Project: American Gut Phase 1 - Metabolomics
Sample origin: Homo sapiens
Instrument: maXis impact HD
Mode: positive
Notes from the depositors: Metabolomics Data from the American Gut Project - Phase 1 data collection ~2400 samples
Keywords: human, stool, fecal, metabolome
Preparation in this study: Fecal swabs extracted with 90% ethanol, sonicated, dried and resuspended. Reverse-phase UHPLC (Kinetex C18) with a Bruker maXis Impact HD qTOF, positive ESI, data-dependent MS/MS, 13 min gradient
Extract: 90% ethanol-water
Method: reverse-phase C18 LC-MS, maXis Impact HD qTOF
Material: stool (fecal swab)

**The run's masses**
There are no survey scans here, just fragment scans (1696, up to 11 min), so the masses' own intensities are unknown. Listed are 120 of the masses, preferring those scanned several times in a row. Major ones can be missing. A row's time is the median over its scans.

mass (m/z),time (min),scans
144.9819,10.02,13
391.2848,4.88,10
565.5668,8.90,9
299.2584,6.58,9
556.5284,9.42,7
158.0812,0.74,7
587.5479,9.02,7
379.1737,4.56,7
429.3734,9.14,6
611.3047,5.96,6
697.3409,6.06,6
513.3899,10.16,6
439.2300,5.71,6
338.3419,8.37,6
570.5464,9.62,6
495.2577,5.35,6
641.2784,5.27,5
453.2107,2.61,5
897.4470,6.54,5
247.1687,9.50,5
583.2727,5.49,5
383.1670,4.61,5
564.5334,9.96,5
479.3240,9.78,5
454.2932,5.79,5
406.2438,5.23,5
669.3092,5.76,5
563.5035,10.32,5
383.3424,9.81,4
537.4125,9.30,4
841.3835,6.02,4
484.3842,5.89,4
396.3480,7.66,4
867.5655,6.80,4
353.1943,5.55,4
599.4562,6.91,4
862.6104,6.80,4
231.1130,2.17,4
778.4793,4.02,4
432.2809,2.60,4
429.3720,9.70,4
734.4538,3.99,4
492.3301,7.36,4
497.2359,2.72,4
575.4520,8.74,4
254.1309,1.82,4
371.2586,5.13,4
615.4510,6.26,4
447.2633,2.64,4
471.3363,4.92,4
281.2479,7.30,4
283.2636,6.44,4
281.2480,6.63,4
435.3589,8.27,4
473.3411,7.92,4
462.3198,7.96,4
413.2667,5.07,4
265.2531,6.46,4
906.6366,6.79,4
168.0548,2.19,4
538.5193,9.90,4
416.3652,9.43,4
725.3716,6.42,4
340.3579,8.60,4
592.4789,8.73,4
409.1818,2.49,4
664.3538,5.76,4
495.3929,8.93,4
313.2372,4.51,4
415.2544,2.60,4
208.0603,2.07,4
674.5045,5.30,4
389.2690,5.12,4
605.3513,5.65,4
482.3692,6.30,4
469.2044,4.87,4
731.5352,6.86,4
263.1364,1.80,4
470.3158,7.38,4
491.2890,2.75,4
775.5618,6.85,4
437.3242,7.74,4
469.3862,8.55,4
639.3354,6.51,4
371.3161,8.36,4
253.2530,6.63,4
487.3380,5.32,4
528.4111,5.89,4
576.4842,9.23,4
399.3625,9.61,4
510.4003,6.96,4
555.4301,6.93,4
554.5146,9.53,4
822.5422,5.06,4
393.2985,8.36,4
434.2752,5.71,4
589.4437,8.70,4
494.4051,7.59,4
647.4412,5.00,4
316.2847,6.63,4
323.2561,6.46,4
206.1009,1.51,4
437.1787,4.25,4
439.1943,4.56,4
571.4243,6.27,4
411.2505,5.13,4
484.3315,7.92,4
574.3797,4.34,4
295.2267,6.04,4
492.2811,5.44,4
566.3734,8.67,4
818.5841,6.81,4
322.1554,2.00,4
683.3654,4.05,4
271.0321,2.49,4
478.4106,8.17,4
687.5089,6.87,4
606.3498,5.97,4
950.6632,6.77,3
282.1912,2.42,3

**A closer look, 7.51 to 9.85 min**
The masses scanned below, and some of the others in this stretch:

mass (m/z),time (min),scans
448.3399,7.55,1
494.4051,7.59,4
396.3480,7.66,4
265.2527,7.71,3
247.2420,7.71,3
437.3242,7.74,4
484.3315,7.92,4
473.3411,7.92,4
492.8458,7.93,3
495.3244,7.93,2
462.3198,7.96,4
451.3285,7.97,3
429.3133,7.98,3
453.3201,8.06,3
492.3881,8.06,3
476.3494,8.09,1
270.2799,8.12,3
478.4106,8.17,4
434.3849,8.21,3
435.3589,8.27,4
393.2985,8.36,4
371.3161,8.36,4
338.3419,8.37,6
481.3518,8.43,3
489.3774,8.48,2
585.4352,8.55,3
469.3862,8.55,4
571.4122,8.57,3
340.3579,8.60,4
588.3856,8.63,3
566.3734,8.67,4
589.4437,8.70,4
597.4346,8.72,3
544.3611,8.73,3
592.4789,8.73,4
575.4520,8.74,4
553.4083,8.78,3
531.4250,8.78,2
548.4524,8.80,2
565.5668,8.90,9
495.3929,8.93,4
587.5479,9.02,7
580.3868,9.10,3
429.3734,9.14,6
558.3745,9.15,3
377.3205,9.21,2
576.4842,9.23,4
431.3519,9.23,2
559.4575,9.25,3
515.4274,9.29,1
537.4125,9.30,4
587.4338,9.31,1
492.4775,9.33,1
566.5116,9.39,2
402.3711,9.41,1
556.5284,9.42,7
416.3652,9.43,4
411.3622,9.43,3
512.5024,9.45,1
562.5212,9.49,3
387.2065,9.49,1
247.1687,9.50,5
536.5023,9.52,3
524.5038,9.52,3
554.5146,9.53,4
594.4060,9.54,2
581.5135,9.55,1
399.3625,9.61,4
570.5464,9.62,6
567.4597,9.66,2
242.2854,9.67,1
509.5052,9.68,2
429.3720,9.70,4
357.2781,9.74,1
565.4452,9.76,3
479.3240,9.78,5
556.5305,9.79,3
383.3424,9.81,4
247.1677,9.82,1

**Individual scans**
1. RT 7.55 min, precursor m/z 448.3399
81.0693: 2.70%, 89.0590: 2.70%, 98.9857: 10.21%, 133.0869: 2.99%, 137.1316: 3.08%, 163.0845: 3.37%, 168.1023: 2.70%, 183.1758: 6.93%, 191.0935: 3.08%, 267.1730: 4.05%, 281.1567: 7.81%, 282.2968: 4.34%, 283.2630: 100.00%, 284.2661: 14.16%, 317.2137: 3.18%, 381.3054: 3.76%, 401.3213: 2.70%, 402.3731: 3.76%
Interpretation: Tentative formulas, best first: C27H46NO4+ 0.11.

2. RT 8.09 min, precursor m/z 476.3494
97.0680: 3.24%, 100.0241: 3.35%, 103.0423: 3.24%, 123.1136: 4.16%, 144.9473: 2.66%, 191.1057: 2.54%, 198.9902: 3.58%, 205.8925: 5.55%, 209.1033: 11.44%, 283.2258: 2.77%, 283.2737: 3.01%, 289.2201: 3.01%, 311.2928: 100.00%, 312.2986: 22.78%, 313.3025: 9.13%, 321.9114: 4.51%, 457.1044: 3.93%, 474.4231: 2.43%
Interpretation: Composition C30H47NNaO2+; not identified further. This ion alone may not settle the call.
Fragment ions: m/z 311.2928 C20H39O2+ (C10H8NNa lost)

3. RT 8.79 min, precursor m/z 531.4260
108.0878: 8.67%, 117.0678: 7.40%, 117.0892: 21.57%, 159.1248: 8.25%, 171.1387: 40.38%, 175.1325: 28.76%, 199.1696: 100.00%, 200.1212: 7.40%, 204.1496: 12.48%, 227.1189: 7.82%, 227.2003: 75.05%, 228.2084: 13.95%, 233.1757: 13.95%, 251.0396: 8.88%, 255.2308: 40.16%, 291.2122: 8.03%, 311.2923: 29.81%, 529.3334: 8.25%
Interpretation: Composition C30H59O7+; not identified further.
Fragment ions: m/z 291.2122 C22H27+; m/z 255.2308 C16H31O2+; m/z 233.1757 C12H25O4+; m/z 227.2003 C14H27O2+; m/z 199.1696 C12H23O2+; m/z 175.1325 C9H19O3+; m/z 171.1387 C10H19O2+

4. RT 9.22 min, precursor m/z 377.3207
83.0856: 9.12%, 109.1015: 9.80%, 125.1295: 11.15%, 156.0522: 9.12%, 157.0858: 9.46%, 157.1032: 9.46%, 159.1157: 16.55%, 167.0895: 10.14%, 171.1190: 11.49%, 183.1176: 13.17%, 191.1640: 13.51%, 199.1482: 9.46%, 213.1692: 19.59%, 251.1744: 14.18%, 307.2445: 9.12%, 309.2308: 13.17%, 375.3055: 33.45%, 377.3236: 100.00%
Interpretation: Fragments with one fitting formula: 109.1015 C8H13+, 83.0856 C6H11+.

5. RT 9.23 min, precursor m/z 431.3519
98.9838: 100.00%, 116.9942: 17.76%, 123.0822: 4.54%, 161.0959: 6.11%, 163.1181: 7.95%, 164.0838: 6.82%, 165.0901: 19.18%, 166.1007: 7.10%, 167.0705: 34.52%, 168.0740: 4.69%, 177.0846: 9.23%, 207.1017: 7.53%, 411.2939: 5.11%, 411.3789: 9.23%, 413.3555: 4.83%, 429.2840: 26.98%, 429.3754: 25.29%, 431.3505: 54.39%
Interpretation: Tentative composition C28H47O3+. This scan alone may not settle the call. Much of the strong signal is not assigned to this ion.

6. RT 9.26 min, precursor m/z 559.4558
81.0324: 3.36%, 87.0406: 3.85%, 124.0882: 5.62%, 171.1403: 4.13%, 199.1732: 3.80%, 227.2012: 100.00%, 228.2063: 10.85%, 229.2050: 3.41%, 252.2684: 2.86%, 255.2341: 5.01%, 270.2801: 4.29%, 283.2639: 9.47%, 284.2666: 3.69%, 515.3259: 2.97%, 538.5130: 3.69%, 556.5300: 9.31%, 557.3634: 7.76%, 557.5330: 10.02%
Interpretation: Tentative composition C32H63O7+. This scan alone may not settle the call.
Fragment ions: m/z 283.2639 C18H35O2+; m/z 227.2012 C14H27O2+

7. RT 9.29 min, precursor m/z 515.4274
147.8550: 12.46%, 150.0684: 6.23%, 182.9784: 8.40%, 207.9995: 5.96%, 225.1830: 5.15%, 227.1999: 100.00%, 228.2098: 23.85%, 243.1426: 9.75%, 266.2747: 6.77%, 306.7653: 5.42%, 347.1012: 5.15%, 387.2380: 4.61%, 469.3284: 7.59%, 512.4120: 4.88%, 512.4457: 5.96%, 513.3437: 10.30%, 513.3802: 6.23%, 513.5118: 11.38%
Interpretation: Tentative composition C30H59O6+. This scan alone may not settle the call.
Fragment ions: m/z 227.1999 C14H27O2+

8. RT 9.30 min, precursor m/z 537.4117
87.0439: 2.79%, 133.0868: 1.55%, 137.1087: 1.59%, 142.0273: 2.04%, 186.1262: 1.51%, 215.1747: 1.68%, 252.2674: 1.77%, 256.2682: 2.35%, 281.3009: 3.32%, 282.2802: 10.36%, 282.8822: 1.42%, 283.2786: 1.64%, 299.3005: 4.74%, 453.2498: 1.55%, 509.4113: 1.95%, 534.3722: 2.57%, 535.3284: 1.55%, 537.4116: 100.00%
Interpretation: Tentative composition C30H58NaO6+. This ion alone may not settle the call.

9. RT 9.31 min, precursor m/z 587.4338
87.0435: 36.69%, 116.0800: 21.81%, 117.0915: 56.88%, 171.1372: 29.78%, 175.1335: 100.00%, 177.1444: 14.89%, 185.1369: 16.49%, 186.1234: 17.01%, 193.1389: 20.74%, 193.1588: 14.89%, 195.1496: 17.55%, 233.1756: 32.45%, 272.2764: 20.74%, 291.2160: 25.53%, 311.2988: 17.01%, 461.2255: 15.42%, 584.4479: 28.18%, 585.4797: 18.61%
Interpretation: Fragments with one fitting formula: 117.0915 C6H13O2+, 87.0435 C4H7O2+.

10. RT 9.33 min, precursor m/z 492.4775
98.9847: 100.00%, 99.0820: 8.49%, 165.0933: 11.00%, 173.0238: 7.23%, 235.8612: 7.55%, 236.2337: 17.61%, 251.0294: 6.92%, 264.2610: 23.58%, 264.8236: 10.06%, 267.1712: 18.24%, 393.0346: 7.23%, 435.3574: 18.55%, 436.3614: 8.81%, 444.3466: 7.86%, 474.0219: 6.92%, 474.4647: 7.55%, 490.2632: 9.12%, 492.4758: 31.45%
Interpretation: Composition C32H62NO2+; not identified further. This scan alone may not settle the call. Much of the strong signal is not assigned to this ion.

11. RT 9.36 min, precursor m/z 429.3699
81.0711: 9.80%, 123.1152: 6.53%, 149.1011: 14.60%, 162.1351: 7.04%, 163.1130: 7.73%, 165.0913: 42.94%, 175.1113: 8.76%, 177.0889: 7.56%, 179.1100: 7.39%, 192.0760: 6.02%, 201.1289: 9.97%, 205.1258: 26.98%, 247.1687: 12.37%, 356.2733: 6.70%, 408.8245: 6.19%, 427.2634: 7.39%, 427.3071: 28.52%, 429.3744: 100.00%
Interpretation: Composition C29H49O2+; not identified further. This scan alone may not settle the call.

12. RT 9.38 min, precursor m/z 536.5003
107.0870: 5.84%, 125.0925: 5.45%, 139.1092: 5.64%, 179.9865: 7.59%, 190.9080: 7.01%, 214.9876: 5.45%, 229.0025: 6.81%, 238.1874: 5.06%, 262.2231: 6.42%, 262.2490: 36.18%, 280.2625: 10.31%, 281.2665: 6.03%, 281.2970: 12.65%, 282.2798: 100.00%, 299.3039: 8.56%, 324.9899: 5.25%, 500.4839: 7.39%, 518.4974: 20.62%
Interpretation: Tentative composition C34H66NO3+.
Fragment ions: m/z 500.4839 C34H62NO+ (2 H2O lost); m/z 282.2798 C18H36NO+; m/z 280.2625 C18H34NO+

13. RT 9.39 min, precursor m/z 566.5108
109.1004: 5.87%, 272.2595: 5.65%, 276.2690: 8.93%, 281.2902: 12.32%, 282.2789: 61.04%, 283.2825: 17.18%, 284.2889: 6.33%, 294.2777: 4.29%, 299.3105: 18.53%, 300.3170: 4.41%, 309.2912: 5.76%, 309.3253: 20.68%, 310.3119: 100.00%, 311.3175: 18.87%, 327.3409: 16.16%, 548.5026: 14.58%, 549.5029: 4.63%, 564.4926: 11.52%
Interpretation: Tentative composition C35H68NO4+. This scan alone may not settle the call.
Fragment ions: m/z 548.5026 C35H66NO3+ (H2O lost); m/z 310.3119 C20H40NO+; m/z 294.2777 C19H36NO+; m/z 282.2789 C18H36NO+; m/z 276.2690 C19H34N+; m/z 272.2595 C16H34NO2+; m/z 109.1004 C8H13+

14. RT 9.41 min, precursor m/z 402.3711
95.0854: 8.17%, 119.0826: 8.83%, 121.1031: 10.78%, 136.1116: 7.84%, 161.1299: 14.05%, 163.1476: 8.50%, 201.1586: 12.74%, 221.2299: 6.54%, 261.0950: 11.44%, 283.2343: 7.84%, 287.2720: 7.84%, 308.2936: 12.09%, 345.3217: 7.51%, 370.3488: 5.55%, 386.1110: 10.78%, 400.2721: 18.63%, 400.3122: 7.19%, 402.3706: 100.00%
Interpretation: Tentative composition C27H48NO+. This scan alone may not settle the call.

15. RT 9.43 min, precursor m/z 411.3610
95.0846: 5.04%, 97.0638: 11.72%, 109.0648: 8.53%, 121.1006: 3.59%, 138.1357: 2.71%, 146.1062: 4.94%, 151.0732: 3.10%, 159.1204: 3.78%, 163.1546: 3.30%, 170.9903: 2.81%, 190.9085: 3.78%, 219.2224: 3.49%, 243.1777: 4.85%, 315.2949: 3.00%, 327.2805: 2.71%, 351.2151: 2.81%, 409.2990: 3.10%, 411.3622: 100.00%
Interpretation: Tentative composition C29H47O+. This scan alone may not settle the call.

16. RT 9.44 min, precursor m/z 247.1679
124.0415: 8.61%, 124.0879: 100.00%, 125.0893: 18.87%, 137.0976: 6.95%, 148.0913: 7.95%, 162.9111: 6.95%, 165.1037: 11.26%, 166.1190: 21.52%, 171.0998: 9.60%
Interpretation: Tentative composition C16H23O2+. This scan alone may not settle the call.

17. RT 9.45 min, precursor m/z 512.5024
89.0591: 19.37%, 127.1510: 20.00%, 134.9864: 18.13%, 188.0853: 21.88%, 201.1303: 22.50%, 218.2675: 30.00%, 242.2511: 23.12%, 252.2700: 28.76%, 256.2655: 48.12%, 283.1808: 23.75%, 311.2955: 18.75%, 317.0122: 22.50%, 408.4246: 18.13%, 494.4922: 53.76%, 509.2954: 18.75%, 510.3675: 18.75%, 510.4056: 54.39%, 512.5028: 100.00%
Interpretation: Tentative composition C32H66NO3+. Much of the strong signal is not assigned to this ion.

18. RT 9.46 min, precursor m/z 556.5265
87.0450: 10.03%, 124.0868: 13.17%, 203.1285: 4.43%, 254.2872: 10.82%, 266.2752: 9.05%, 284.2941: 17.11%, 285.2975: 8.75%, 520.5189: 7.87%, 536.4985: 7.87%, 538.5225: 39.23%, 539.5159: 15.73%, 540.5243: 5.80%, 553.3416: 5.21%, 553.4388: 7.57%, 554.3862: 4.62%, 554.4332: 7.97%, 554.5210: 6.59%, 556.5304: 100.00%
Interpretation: Composition C34H70NO4+; not identified further. This scan alone may not settle the call.

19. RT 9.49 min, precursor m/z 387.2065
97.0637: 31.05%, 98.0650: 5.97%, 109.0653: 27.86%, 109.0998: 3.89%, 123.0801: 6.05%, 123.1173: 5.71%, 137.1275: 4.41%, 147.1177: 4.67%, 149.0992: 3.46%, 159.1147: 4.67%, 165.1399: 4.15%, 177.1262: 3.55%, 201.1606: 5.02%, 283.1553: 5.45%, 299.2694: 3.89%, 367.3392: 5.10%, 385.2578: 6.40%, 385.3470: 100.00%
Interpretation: Fragments with one fitting formula: 123.1173 C9H15+, 109.0653 C7H9O+.

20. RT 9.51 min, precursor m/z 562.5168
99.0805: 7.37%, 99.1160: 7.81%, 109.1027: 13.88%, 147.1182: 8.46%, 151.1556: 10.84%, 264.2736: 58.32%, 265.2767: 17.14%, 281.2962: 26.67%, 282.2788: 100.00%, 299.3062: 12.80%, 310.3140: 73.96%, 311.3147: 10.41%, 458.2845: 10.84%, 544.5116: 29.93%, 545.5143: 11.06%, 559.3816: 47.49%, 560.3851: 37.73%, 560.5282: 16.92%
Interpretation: Likely formula C36H67NO3 ([M+H]+, ion C36H68NO3+).

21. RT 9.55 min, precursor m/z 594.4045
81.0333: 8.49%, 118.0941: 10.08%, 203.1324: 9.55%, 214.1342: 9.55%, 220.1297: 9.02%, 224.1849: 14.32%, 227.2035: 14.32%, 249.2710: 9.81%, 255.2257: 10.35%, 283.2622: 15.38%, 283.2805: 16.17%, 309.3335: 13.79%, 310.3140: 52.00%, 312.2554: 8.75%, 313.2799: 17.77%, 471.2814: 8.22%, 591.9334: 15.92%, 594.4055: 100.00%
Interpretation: No annotation.

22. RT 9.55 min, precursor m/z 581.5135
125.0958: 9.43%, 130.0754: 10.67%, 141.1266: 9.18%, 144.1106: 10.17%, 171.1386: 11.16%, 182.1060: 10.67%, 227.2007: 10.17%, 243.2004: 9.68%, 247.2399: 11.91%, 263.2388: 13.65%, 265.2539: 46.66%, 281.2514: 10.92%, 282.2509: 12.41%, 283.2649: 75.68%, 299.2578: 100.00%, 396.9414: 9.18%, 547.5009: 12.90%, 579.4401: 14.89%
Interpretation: Likely formula C36H68O5 ([M+H]+, ion C36H69O5+).
Fragment ions: m/z 299.2578 C18H35O3+; m/z 283.2649 C18H35O2+; m/z 265.2539 C18H33O+; m/z 227.2007 C14H27O2+; m/z 171.1386 C10H19O2+; m/z 141.1266 C9H17O+; m/z 125.0958 C8H13O+

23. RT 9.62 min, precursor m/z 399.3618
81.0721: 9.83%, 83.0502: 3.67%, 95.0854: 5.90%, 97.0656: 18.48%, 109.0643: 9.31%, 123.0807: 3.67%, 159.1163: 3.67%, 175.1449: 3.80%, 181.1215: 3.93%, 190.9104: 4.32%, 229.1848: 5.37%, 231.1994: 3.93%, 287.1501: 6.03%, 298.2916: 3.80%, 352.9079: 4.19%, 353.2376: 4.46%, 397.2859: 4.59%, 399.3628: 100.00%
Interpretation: Composition C28H47O+; not identified further.

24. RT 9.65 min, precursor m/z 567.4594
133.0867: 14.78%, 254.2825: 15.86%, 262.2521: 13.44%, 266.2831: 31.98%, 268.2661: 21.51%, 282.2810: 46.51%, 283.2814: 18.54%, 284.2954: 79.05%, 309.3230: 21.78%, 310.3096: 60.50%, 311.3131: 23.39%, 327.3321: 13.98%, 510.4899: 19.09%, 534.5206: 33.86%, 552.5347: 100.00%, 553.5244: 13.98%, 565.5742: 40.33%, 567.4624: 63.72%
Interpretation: Unknown.

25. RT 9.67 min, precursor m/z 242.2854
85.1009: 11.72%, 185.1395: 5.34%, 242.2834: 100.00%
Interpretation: Composition C16H36N+; not identified further. This scan alone may not settle the call.
Fragment ions: m/z 242.2834 precursor; m/z 85.1009 C6H13+ (C10H23N lost)

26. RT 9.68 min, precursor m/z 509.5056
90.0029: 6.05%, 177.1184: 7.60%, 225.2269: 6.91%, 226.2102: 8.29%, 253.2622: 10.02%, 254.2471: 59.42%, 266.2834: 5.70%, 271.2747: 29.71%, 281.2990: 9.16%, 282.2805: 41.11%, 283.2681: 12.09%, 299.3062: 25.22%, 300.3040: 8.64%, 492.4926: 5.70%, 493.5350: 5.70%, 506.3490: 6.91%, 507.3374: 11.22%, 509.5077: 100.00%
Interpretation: Tentative composition C32H65N2O2+. This scan alone may not settle the call.
Possible structures for C32H64N2O2 [M+H]+ (probability): 0.11 N-[2-(tetradecanoylamino)ethyl]hexadecanamide, CCCCCCCCCCCCCCCC(=O)NCCNC(=O)CCCCCCCCCCCCC; 0.03 N-[4-(tetradecanoylamino)butyl]tetradecanamide, CCCCCCCCCCCCCC(=O)NCCCCNC(=O)CCCCCCCCCCCCC; 0.86 not listed
Fragment ions: m/z 509.5077 precursor; m/z 299.3062 C18H39N2O+; m/z 282.2805 C18H36NO+; m/z 271.2747 C16H35N2O+; m/z 266.2834 C18H36N+; m/z 254.2471 C16H32NO+

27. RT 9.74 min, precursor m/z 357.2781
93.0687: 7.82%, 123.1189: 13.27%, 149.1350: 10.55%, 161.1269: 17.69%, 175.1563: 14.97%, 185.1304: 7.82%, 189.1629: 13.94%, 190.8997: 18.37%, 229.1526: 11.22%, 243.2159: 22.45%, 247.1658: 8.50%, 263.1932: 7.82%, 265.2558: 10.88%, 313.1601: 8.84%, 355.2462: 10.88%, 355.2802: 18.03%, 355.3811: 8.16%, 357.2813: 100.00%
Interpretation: Composition C24H37O2+; not identified further. This scan alone may not settle the call.

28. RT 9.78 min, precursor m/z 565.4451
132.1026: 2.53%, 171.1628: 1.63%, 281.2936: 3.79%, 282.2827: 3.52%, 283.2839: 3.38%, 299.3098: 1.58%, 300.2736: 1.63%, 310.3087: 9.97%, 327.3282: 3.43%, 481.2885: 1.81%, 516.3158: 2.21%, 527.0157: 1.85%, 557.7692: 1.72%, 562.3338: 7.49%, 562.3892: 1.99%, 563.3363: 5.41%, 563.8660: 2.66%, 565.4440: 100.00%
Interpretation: Tentative composition C32H62NaO6+. This ion alone may not settle the call.

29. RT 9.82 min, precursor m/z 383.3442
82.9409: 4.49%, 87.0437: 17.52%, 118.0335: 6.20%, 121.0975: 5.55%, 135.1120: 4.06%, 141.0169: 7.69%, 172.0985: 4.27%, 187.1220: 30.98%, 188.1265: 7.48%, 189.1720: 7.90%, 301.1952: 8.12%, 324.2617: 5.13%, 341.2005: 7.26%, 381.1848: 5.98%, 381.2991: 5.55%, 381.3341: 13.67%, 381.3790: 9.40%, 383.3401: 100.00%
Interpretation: Tentative composition C26H43N2+. This scan alone may not settle the call.

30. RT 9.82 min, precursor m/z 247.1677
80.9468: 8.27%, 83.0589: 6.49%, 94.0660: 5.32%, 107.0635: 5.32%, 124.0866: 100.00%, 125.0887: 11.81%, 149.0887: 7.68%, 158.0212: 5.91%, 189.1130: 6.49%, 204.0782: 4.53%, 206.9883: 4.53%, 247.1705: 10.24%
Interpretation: Composition C12H19N6+; not identified further. This scan alone may not settle the call.
Fragment ions: m/z 189.1130 C10H13N4+ (C2H6N2 lost); m/z 124.0866 C6H10N3+ (C6H9N3 lost); m/z 94.0660 C6H8N+ (C6H11N5 lost)

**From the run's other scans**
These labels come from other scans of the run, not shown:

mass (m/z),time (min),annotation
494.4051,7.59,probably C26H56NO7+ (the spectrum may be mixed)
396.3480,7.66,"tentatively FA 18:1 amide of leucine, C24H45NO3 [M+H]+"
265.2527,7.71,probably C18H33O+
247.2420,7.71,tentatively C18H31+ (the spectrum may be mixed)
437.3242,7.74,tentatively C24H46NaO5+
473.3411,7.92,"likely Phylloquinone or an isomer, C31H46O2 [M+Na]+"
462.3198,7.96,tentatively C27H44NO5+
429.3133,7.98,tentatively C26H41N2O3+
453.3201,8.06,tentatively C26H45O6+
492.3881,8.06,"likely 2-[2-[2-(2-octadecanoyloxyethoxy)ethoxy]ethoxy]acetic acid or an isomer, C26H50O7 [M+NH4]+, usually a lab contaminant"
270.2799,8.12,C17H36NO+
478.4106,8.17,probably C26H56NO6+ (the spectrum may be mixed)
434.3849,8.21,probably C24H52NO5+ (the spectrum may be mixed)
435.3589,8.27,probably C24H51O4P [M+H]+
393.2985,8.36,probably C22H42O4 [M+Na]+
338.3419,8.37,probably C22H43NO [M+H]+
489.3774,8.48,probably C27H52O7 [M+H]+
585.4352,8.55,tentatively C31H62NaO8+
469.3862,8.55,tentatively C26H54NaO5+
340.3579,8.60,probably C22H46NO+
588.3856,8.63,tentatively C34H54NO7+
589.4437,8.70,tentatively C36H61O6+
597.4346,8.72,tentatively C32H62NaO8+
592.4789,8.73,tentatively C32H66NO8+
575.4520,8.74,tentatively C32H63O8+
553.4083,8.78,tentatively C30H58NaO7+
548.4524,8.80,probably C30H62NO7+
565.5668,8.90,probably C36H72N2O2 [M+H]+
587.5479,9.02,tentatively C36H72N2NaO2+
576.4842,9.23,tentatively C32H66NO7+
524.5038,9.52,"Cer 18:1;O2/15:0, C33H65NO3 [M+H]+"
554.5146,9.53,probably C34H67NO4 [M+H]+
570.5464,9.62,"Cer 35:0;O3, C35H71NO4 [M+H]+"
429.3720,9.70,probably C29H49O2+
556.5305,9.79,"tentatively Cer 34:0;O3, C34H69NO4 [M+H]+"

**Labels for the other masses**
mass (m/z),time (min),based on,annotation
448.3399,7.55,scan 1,unknown
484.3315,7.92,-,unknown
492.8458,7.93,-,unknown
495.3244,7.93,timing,probably [M+2Na-H]+ of the molecule that gives 473.3411 (likely Phylloquinone or an isomer)
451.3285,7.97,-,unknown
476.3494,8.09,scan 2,probably C30H47NNaO2+
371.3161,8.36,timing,probably [M+H]+ of the molecule that gives 393.2985 (C22H42O4)
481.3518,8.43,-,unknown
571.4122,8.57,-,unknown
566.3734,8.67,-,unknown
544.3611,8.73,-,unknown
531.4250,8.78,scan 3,C30H59O7+
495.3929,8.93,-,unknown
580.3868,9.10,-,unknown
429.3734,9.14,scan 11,probably C29H49O2+
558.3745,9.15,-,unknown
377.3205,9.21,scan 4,unknown
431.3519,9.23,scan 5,tentatively C28H47O3+ (the spectrum may be mixed)
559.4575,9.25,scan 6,tentatively C32H63O7+
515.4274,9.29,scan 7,tentatively C30H59O6+
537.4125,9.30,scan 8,tentatively C30H58NaO6+
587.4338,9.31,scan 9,unknown
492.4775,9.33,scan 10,probably C32H62NO2+ (the spectrum may be mixed)
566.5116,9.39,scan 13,tentatively C35H68NO4+
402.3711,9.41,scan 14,tentatively C27H48NO+
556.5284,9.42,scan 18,probably C34H70NO4+
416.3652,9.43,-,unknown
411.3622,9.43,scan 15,tentatively C29H47O+
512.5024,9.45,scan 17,tentatively C32H66NO3+ (the spectrum may be mixed)
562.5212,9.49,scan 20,probably C36H67NO3 [M+H]+
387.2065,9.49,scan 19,unknown
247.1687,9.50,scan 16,tentatively C16H23O2+
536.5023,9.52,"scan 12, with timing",probably [M+H-H2O]+ of the molecule that gives 554.5146 (C34H67NO4)
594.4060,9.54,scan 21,unknown
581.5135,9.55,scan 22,probably C36H68O5 [M+H]+
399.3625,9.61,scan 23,probably C28H47O+
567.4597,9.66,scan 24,unknown
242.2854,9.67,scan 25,probably C16H36N+
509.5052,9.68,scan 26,tentatively C32H65N2O2+
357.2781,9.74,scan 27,probably C24H37O2+
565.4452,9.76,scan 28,tentatively C32H62NaO6+
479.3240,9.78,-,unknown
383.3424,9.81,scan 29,tentatively C26H43N2+
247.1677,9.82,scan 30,probably C12H19N6+

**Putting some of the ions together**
- At 7.92 min, 2 masses probably come from one molecule, likely Phylloquinone or an isomer (C31H46O2): 473.3411 [M+Na]+ and 495.3244 [M+2Na-H]+.
- At 8.36 min, 2 masses probably come from one molecule, C22H42O4: 393.2985 [M+Na]+ and 371.3161 [M+H]+.
- At 9.53 min, 2 masses probably come from one molecule, C34H67NO4: 554.5146 [M+H]+ and 536.5023 [M+H-H2O]+.